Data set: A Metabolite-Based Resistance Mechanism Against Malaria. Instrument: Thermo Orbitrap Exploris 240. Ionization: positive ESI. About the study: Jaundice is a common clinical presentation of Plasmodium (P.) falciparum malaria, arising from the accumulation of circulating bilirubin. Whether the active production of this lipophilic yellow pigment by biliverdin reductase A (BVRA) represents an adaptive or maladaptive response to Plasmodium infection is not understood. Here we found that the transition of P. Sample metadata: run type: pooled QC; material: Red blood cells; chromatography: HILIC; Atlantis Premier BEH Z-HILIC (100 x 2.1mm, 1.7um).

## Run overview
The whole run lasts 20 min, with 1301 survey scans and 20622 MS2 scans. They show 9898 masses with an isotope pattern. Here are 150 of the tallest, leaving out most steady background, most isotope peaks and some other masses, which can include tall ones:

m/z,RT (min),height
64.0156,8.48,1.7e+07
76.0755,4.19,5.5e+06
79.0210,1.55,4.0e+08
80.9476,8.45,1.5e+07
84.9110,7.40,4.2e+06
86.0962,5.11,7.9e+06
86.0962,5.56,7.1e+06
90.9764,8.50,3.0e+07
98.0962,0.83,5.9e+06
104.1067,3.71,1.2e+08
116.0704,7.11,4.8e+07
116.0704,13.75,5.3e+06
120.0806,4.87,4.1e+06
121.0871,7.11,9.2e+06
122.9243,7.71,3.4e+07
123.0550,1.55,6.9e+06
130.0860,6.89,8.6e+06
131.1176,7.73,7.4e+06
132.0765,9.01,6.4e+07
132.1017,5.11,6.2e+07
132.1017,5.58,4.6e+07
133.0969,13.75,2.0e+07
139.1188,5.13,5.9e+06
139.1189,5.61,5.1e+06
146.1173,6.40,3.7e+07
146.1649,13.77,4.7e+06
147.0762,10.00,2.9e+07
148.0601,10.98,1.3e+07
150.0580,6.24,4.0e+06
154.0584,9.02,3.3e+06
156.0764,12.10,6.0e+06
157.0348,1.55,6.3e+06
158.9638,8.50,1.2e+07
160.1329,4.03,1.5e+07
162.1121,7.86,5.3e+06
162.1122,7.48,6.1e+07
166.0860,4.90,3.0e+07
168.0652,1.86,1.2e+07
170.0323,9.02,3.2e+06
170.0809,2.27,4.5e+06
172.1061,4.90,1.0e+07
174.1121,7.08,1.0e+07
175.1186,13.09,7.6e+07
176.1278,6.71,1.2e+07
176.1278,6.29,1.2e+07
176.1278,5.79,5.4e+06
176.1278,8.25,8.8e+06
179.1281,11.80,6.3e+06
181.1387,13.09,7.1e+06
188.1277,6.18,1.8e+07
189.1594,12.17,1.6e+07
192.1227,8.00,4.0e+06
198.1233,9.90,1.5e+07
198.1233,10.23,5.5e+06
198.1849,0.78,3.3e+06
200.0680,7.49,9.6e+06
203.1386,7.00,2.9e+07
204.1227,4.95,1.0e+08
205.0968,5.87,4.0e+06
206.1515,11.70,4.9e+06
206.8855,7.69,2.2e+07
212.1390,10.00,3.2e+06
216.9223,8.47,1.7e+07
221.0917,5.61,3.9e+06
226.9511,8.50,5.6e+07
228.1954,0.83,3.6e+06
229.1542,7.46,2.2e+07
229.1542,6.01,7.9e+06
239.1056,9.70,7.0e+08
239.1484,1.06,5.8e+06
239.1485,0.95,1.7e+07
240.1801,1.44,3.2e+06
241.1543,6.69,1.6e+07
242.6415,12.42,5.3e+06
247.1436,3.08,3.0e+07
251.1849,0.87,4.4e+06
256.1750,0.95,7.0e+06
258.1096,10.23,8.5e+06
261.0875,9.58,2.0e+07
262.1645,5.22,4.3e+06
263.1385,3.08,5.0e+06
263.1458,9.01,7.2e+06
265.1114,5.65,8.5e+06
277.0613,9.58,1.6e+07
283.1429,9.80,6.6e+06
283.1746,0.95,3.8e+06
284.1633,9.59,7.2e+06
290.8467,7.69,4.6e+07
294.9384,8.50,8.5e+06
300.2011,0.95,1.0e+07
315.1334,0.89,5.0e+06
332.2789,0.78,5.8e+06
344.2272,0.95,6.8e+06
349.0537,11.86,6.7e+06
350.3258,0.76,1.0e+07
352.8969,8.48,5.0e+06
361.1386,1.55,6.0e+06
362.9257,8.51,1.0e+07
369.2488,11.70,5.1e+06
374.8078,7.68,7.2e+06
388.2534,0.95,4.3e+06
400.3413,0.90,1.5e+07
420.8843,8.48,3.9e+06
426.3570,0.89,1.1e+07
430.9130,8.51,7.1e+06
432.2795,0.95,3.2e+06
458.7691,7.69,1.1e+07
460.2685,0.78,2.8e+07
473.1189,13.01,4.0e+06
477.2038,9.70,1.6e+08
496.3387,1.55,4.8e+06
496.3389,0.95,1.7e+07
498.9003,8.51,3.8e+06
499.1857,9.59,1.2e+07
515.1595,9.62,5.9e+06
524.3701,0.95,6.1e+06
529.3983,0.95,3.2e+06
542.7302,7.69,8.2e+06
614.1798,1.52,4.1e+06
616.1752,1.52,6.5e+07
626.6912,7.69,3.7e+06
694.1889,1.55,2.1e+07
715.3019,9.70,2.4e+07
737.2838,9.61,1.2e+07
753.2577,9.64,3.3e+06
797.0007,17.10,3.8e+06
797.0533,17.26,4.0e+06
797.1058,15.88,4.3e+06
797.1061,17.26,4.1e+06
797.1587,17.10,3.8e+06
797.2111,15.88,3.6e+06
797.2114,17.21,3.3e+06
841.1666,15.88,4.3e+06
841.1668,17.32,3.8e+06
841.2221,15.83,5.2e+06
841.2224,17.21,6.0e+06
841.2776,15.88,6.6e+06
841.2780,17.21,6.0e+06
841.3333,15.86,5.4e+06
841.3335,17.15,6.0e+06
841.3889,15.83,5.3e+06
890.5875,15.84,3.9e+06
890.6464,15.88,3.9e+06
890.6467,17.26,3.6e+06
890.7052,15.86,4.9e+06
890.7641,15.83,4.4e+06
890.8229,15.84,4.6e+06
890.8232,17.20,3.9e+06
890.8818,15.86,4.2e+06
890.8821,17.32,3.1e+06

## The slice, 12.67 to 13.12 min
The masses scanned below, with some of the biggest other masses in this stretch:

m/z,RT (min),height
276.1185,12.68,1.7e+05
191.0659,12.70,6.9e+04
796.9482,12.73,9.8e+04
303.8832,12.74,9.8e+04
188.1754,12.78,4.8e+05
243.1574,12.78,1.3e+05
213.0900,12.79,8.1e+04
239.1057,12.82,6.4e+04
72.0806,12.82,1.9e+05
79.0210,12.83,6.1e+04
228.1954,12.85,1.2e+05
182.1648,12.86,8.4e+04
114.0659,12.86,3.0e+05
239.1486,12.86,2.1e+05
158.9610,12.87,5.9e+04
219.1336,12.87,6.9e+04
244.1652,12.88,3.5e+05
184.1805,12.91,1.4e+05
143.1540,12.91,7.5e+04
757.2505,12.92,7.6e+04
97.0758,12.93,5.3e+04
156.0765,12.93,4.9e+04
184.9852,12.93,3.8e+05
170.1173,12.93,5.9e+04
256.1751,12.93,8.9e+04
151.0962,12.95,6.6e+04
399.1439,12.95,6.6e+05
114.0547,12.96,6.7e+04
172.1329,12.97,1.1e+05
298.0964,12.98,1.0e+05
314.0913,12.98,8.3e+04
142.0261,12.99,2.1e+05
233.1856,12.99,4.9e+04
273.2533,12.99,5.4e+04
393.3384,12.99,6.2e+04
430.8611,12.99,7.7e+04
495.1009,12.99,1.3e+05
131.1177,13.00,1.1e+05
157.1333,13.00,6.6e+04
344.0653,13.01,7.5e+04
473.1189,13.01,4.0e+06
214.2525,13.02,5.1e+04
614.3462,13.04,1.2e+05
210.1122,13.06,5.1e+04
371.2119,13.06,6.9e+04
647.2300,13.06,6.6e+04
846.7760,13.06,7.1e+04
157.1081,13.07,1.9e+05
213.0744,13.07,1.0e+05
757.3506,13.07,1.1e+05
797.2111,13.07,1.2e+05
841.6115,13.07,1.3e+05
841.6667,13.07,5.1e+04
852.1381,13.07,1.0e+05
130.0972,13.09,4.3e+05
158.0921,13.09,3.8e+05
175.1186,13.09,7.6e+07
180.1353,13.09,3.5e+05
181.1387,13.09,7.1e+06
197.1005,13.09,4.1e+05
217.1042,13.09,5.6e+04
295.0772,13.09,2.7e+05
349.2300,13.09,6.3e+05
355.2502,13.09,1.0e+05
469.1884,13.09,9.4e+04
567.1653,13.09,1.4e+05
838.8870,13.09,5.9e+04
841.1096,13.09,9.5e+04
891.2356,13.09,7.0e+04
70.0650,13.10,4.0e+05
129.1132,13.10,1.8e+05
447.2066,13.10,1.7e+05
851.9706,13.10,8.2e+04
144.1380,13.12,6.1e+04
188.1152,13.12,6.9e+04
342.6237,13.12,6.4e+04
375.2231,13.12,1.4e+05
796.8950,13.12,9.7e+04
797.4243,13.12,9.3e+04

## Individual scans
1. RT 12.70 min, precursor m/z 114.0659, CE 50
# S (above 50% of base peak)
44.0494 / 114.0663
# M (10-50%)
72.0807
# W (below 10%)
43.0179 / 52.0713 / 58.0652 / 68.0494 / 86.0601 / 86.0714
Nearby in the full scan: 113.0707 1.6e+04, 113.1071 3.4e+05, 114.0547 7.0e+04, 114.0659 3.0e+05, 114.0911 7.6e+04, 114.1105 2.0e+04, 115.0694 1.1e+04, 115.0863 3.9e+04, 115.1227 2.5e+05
[M+H]+ of C4H7N3O, probably Creatinine, CN1CC(=O)NC1=N. Class: Carboxylic acids and derivatives.
Chance of each structure for C4H7N3O [M+H]+: Creatinine, CN1CC(=O)NC1=N, p=0.87; something else, p=0.13
Peaks: 114.0663 precursor; 86.0714 C3H8N3+ (loss of CO); 58.0652 C3H8N+ (loss of CN2O); 44.0494 C2H6N+ (loss of C2H2N2O); 43.0179 C2H3O+ (loss of C2H5N3)

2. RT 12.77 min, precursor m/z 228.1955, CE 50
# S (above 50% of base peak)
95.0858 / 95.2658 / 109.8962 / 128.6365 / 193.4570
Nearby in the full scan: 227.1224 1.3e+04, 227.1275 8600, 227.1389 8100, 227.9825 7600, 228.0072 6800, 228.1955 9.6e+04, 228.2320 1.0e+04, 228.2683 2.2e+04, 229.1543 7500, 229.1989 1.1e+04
The ion is C13H26NO2+. This scan alone may not settle the call. Some main peaks are unassigned, so the spectrum may be mixed.

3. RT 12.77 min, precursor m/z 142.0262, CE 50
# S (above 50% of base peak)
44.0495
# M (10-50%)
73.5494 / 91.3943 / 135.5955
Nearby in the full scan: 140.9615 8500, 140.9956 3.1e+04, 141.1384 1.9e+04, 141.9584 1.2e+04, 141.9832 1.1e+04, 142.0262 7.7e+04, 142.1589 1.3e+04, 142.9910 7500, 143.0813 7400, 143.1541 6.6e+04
Tentatively Ethanolamine phosphate, NCCOP(=O)(O)O (C2H8NO4P, [M+H]+). This scan alone may not settle the call.
Chance of each structure for C2H8NO4P [M+H]+: Ethanolamine phosphate, NCCOP(=O)(O)O, p=0.59; something else, p=0.41
Peaks: 44.0495 C2H6N+ (loss of H3PO4)

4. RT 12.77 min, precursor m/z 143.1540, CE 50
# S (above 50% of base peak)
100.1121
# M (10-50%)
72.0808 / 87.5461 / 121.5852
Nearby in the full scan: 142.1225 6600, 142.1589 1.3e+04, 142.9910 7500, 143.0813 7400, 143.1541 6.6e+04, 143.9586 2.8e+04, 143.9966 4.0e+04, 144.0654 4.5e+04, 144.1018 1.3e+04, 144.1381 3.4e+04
The ion is C8H19N2+.
Peaks: 100.1121 C6H14N+ (loss of C2H5N); 72.0808 C4H10N+ (loss of C4H9N)

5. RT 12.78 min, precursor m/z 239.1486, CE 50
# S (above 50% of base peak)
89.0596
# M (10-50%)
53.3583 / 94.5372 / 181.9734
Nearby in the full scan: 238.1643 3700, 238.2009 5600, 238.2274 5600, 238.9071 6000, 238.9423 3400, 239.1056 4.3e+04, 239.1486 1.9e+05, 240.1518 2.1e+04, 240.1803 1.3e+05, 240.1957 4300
The ion is C10H23O6+. This scan alone may not settle the call.
Chance of each structure for C10H22O6 [M+H]+: pentaethylene glycol, OCCOCCOCCOCCOCCO, p=0.42; something else, p=0.58
Peaks: 89.0596 C4H9O2+

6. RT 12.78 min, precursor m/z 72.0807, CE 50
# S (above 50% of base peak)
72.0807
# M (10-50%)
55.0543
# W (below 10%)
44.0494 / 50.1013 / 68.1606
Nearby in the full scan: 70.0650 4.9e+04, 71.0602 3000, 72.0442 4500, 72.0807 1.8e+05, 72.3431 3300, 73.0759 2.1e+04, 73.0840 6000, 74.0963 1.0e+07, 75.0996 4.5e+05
Likely formula C4H9N ([M+H]+, ion C4H10N+).
Chance of each structure: Pyrrolidine, C1CCNC1 as [M+H]+, p=0.22; 1-aminobutan-2-ol, CCC(O)CN as [M+H-H2O]+, p=0.03; something else, p=0.75
Peaks: 72.0807 precursor; 55.0543 C4H7+ (loss of NH3); 44.0494 C2H6N+ (loss of C2H4)

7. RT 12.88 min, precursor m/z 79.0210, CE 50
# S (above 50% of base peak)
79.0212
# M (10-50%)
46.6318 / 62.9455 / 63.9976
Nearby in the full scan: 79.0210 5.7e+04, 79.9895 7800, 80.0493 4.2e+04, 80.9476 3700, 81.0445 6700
The ion is C2H7OS+. This scan alone may not settle the call.

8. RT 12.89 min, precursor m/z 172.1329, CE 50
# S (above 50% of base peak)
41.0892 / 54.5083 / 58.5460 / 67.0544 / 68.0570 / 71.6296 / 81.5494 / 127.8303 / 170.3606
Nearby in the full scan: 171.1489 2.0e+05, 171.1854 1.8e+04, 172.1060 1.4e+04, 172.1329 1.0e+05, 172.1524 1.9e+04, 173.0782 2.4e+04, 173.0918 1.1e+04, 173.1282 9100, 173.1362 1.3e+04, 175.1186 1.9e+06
The ion is C9H18NO2+. Some main peaks are unassigned, so the spectrum may be mixed.

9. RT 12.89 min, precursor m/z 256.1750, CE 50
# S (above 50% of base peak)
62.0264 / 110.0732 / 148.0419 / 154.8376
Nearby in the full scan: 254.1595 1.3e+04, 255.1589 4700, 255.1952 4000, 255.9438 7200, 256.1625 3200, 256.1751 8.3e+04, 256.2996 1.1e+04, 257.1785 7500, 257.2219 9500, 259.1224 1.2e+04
Tentative composition C10H26NO6+. Another ion of the same compound would help confirm this. Some main peaks are unassigned, so the spectrum may be mixed.

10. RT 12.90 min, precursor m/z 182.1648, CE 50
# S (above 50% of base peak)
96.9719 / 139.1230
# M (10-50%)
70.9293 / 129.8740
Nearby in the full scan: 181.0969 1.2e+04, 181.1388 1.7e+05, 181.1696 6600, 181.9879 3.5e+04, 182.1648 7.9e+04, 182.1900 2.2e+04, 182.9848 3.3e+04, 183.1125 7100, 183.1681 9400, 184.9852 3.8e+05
Tentative composition C10H20N3+. Some main peaks are unassigned, so the spectrum may be mixed. The spectrum may be mixed.

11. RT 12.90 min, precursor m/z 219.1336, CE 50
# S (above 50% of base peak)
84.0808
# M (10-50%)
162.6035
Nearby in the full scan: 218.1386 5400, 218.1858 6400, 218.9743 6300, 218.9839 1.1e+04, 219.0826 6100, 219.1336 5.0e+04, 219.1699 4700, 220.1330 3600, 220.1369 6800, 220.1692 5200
The ion is C9H19N2O4+. Class: Carboxylic acids and derivatives. This scan alone may not settle the call.
Peaks: 84.0808 C5H10N+

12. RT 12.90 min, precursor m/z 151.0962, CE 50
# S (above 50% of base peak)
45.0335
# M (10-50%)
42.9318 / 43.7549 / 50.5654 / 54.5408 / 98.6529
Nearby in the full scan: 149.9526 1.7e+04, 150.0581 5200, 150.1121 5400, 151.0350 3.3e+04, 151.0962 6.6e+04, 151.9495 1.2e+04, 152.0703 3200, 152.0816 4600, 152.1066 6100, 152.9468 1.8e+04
The ion is C6H15O4+. Some main peaks are unassigned, so the spectrum may be mixed.

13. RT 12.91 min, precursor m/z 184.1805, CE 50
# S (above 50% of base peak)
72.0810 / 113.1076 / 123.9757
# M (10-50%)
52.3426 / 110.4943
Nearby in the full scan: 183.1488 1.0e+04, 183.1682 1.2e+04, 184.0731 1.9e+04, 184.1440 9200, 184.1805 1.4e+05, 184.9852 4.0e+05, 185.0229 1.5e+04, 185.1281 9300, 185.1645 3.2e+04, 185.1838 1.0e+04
Likely formula C10H21N3 ([M+H]+, ion C10H22N3+).
Peaks: 113.1076 C6H13N2+ (loss of C4H9N); 72.0810 C4H10N+

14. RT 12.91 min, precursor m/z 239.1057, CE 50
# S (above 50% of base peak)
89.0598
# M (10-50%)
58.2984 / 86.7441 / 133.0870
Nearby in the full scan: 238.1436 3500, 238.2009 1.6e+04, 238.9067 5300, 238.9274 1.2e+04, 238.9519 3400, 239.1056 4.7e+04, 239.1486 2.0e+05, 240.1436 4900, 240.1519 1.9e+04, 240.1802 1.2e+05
Likely formula C8H18N2O4S ([M+H]+, ion C8H19N2O4S+). This scan alone may not settle the call. The spectrum may be mixed.
Chance of each structure for C8H18N2O4S [M+H]+: 4-(2-Hydroxyethyl)-1-piperazineethanesulfonic acid, O=S(=O)(O)CCN1CCN(CCO)CC1, p=0.25; something else, p=0.75
Peaks: 89.0598 C4H9O2+

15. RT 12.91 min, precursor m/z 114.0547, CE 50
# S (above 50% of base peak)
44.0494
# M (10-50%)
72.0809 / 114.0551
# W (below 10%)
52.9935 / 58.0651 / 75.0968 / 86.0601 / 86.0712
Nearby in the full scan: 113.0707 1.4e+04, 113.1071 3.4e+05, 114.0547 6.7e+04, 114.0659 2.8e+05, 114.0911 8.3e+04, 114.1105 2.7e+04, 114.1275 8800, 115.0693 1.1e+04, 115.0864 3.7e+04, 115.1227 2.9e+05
The ion is C5H8NO2+. The spectrum may be mixed.
Chance of each structure: N-acetylalanine, CC(=O)NC(C)C(=O)O as [M+H-H2O]+, p=0.27; 1-methylpyrrole-2,4-diol, Cn1cc(O)cc1O as [M+H]+, p=0.04; something else, p=0.69
Peaks: 114.0551 precursor; 86.0601 C4H8NO+ (loss of CO); 58.0651 C3H8N+ (loss of C2O2); 44.0494 C2H6N+ (loss of C3H2O2)

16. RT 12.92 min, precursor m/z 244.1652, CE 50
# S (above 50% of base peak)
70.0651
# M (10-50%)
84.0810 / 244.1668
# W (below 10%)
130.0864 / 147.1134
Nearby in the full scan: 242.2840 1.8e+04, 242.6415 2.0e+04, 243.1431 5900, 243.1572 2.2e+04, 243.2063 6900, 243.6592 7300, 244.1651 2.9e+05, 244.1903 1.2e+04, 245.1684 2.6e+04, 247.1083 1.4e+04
[M+H]+ of C11H21N3O3; a weak lead is Lysylproline, NCCCCC(N)C(=O)N1CCCC1C(=O)O or something close to it. Class: Carboxylic acids and derivatives.
Chance of each structure for C11H21N3O3 [M+H]+: Lysylproline, NCCCCC(N)C(=O)N1CCCC1C(=O)O, p=0.17; prolyllysine, NCCCCC(NC(=O)C1CCCN1)C(=O)O, p=0.14; something else, p=0.69
Peaks: 244.1668 precursor; 147.1134 C6H15N2O2+ (loss of C5H7NO); 130.0864 C6H12NO2+; 84.0810 C5H10N+; 70.0651 C4H8N+

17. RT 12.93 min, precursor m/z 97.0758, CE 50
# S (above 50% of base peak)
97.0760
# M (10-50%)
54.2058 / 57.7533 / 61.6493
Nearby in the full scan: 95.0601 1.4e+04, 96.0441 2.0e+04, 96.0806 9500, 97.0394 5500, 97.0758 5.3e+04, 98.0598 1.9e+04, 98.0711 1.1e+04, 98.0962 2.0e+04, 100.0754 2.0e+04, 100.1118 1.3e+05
The ion is C5H9N2+. This scan alone may not settle the call.

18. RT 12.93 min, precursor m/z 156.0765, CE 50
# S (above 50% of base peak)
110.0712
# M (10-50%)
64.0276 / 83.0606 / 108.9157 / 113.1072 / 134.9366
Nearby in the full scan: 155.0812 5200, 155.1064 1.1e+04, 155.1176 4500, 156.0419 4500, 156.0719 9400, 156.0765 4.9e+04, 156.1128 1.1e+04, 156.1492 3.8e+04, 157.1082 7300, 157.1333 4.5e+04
Likely formula C6H9N3O2 ([M+H]+, ion C6H10N3O2+). Class: Carboxylic acids and derivatives. This scan alone may not settle the call. The spectrum may be mixed.
Chance of each structure for C6H9N3O2 [M+H]+: histidine, NC(Cc1c[nH]cn1)C(=O)O, p=0.34; something else, p=0.66
Peaks: 110.0712 C5H8N3+ (loss of CH2O2); 83.0606 C4H7N2+ (loss of C2H3NO2)

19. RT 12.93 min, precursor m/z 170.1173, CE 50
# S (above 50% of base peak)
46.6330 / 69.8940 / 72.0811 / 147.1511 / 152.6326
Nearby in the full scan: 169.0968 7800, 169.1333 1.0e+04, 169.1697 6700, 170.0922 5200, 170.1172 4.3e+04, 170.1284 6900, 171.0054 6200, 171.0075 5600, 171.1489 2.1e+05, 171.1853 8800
Likely formula C9H15NO2 ([M+H]+, ion C9H16NO2+). Some main peaks are unassigned, so the spectrum may be mixed.

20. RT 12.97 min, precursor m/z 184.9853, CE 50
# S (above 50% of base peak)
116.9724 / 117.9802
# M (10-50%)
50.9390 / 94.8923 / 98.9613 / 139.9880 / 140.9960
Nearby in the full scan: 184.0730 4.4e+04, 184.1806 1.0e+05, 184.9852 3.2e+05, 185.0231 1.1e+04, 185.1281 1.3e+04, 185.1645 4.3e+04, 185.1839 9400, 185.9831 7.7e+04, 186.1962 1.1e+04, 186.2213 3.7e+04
Reads as inorganic or metal-containing ion.

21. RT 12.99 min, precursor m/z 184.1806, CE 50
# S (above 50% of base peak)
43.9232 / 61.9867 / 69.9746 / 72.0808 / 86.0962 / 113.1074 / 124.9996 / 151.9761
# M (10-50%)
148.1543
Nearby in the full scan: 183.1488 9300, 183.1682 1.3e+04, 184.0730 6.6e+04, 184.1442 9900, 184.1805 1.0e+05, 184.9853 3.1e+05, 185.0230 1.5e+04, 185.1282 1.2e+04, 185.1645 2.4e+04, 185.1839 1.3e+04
The ion is C10H22N3+. This scan alone may not settle the call.

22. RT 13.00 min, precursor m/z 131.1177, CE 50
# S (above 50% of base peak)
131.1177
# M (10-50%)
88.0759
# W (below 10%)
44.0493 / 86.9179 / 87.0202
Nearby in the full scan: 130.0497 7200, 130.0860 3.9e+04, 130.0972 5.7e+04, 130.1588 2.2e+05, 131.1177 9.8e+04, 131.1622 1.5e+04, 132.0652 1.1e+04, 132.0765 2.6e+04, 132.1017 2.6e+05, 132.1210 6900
Likely formula C6H14N2O ([M+H]+, ion C6H15N2O+).
Peaks: 131.1177 precursor; 88.0759 C4H10NO+ (loss of C2H5N); 44.0493 C2H6N+ (loss of C4H9NO)

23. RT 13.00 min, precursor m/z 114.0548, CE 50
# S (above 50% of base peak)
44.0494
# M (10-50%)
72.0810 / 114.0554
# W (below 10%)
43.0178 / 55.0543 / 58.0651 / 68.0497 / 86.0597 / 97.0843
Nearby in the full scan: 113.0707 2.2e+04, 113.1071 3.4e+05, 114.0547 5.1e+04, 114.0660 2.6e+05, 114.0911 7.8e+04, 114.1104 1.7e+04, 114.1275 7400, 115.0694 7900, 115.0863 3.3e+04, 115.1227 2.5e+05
The ion is C5H8NO2+. The spectrum may be mixed.
Chance of each structure: N-acetylalanine, CC(=O)NC(C)C(=O)O as [M+H-H2O]+, p=0.27; 1-methylpyrrole-2,4-diol, Cn1cc(O)cc1O as [M+H]+, p=0.04; something else, p=0.69
Peaks: 114.0554 precursor; 86.0597 C4H8NO+ (loss of CO); 68.0497 C4H6N+ (loss of CH2O2); 58.0651 C3H8N+ (loss of C2O2); 55.0543 C4H7+ (loss of CHNO2); 44.0494 C2H6N+ (loss of C3H2O2); 43.0178 C2H3O+ (loss of C3H5NO)

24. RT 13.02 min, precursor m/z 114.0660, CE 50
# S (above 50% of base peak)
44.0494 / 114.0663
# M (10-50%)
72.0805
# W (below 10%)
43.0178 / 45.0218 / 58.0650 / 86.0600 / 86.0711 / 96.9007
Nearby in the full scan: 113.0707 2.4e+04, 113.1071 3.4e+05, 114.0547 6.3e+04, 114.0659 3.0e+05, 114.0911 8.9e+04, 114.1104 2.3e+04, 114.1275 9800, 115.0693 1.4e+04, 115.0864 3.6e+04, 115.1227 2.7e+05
[M+H]+ of C4H7N3O, probably Creatinine, CN1CC(=O)NC1=N.
Chance of each structure for C4H7N3O [M+H]+: Creatinine, CN1CC(=O)NC1=N, p=0.87; something else, p=0.13
Peaks: 114.0663 precursor; 86.0711 C3H8N3+ (loss of CO); 58.0650 C3H8N+ (loss of CN2O); 44.0494 C2H6N+ (loss of C2H2N2O); 43.0178 C2H3O+ (loss of C2H5N3)

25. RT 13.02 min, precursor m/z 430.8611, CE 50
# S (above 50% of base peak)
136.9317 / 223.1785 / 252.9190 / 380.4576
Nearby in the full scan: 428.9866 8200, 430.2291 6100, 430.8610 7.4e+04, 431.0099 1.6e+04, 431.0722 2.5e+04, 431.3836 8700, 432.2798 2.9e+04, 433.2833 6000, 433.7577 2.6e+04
Reads as inorganic or metal-containing ion. This scan alone may not settle the call.

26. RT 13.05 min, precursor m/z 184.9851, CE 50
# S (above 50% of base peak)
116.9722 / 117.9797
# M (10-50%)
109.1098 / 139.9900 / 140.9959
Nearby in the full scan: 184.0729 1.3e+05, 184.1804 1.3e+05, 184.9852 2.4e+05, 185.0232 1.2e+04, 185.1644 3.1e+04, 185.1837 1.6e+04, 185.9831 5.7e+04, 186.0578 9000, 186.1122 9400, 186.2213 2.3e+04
Reads as inorganic or metal-containing ion. This scan alone may not settle the call.

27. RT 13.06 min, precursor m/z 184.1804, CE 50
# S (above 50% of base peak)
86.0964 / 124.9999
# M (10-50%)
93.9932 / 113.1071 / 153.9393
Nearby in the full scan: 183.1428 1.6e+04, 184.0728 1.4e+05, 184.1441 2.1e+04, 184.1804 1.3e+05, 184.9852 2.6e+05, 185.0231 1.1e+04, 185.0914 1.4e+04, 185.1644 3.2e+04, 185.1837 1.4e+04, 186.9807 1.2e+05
Likely formula C10H21N3 ([M+H]+, ion C10H22N3+). The spectrum may be mixed.
Peaks: 113.1071 C6H13N2+ (loss of C4H9N); 86.0964 C5H12N+ (loss of C5H10N2)

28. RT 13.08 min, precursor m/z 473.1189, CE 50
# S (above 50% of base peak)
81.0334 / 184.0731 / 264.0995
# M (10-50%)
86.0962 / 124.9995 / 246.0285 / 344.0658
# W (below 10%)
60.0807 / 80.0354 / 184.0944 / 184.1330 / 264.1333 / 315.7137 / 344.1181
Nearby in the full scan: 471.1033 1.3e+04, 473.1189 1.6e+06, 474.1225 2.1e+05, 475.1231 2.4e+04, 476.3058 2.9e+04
Likely formula C14H26N4O10P2 ([M+H]+, ion C14H27N4O10P2+). Class: Organooxygen compounds.
Chance of each structure for C14H26N4O10P2 [M+H]+: C[N+](C)(C)CCOP(=O)(O)OP(=O)([O-])OCC1OC(n2ccc(N)nc2=O)CC1O, p=0.31; something else, p=0.69
Peaks: 344.0658 C10H20NO8P2+; 264.1333 C13H18N3O3+; 264.0995 C10H19NO5P+; 246.0285 C5H14NO6P2+; 184.0731 C5H15NO4P+; 124.9995 C2H6O4P+; 86.0962 C5H12N+; 81.0334 C5H5O+

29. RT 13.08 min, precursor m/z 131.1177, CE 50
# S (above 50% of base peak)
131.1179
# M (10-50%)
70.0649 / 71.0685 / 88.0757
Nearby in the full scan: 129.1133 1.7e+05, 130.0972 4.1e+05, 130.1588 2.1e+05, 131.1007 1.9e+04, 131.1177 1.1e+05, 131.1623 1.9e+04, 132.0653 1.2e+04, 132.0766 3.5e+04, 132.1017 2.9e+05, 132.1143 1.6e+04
Likely formula C6H14N2O ([M+H]+, ion C6H15N2O+).
Peaks: 131.1179 precursor; 88.0757 C4H10NO+ (loss of C2H5N); 70.0649 C4H8N+ (loss of C2H7NO)

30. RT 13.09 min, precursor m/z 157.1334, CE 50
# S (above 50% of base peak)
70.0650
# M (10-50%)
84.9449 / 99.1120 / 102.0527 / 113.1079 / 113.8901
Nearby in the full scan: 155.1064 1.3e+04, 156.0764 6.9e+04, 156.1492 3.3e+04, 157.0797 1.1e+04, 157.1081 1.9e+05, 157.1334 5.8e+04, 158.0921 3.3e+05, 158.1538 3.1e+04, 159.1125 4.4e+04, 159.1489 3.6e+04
Tentative composition C8H17N2O+. The spectrum may be mixed.
Peaks: 113.1079 C6H13N2+ (loss of C2H4O); 70.0650 C4H8N+ (loss of C4H9NO)

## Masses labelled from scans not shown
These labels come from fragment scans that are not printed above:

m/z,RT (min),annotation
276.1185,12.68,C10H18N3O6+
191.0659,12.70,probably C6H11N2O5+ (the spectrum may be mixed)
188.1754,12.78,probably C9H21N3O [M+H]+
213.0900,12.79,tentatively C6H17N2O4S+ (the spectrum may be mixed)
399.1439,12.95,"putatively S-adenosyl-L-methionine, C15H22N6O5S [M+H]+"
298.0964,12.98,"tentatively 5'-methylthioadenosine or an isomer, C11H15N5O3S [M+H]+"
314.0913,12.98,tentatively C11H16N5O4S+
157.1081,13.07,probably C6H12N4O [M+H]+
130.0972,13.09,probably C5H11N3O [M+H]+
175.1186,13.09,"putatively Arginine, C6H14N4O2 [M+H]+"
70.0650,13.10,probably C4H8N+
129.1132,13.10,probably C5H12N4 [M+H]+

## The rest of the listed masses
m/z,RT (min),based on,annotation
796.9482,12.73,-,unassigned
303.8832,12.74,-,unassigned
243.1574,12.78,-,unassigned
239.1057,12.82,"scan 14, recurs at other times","probably C8H18N2O4S [M+H]+ (the spectrum may be mixed) (perhaps background, or a peak's tail)"
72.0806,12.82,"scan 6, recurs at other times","probably C4H9N [M+H]+ (perhaps background, or a peak's tail)"
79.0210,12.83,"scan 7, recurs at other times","probably C2H7OS+ (perhaps background, or a peak's tail)"
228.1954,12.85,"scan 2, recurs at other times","probably C13H26NO2+ (the spectrum may be mixed) (perhaps background, or a peak's tail)"
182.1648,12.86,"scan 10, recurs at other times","tentatively C10H20N3+ (the spectrum may be mixed) (perhaps background, or a peak's tail)"
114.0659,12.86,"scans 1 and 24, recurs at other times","likely Creatinine, C4H7N3O [M+H]+ (perhaps background, or a peak's tail)"
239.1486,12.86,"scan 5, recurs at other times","probably C10H23O6+ (perhaps background, or a peak's tail)"
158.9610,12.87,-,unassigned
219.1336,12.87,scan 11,probably C9H19N2O4+
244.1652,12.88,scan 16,"tentatively Lysylproline or an isomer, C11H21N3O3 [M+H]+"
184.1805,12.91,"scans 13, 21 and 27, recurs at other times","probably C10H21N3 [M+H]+ (perhaps background, or a peak's tail)"
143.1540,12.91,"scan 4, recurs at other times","C8H19N2+ (perhaps background, or a peak's tail)"
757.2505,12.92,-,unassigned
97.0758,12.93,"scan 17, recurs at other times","probably C5H9N2+ (perhaps background, or a peak's tail)"
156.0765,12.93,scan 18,probably C6H9N3O2 [M+H]+ (the spectrum may be mixed)
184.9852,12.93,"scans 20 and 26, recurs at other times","probably an inorganic or metal-containing ion (perhaps background, or a peak's tail)"
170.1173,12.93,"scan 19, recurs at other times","probably C9H15NO2 [M+H]+ (the spectrum may be mixed) (perhaps background, or a peak's tail)"
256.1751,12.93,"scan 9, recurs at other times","tentatively C10H26NO6+ (the spectrum may be mixed) (perhaps background, or a peak's tail)"
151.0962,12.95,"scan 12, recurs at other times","probably C6H15O4+ (the spectrum may be mixed) (perhaps background, or a peak's tail)"
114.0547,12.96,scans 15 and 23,C5H8NO2+ (the spectrum may be mixed)
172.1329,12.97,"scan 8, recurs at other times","probably C9H18NO2+ (the spectrum may be mixed) (perhaps background, or a peak's tail)"
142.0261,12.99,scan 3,"tentatively Ethanolamine phosphate, C2H8NO4P [M+H]+"
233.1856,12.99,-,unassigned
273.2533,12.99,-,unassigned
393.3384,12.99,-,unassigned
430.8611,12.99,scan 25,probably an inorganic or metal-containing ion
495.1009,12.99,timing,probably [M+Na]+ of the molecule that gives 473.1189 (C14H26N4O10P2)
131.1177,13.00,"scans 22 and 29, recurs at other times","probably C6H14N2O [M+H]+ (perhaps background, or a peak's tail)"
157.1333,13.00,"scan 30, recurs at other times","tentatively C8H17N2O+ (the spectrum may be mixed) (perhaps background, or a peak's tail)"
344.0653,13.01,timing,probably an in-source fragment of the molecule that gives 473.1189 (C14H26N4O10P2)
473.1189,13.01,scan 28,probably C14H26N4O10P2 [M+H]+
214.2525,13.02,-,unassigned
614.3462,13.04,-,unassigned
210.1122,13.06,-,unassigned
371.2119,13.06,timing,probably [2M+Na]+ of the molecule that gives 175.1186 (putatively Arginine)
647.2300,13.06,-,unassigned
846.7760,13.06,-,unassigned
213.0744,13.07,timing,probably [M+K]+ of the molecule that gives 175.1186 (putatively Arginine)
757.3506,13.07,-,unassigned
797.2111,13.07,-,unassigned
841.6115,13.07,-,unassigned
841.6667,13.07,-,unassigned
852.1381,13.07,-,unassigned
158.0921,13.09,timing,probably [M+H-NH3]+ of the molecule that gives 175.1186 (putatively Arginine)
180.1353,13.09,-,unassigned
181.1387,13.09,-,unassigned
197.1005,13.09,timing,probably [M+Na]+ of the molecule that gives 175.1186 (putatively Arginine)
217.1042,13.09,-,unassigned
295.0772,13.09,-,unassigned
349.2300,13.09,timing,probably [2M+H]+ of the molecule that gives 175.1186 (putatively Arginine)
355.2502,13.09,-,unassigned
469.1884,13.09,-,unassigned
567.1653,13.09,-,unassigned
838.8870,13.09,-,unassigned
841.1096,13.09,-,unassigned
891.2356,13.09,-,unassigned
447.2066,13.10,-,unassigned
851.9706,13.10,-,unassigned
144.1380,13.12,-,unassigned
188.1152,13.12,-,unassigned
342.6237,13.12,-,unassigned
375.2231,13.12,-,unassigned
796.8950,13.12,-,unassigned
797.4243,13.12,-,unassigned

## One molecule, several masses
- At 13.01 min, 3 masses probably come from one molecule, C14H26N4O10P2: 473.1189 [M+H]+, 495.1009 [M+Na]+ and 344.0653 fragment.
- At 13.09 min, 6 masses probably come from one molecule, putatively Arginine (C6H14N4O2): 175.1186 [M+H]+, 197.1005 [M+Na]+, 213.0744 [M+K]+, 349.2300 [2M+H]+, 371.2119 [2M+Na]+ and 158.0921 [M+H-NH3]+.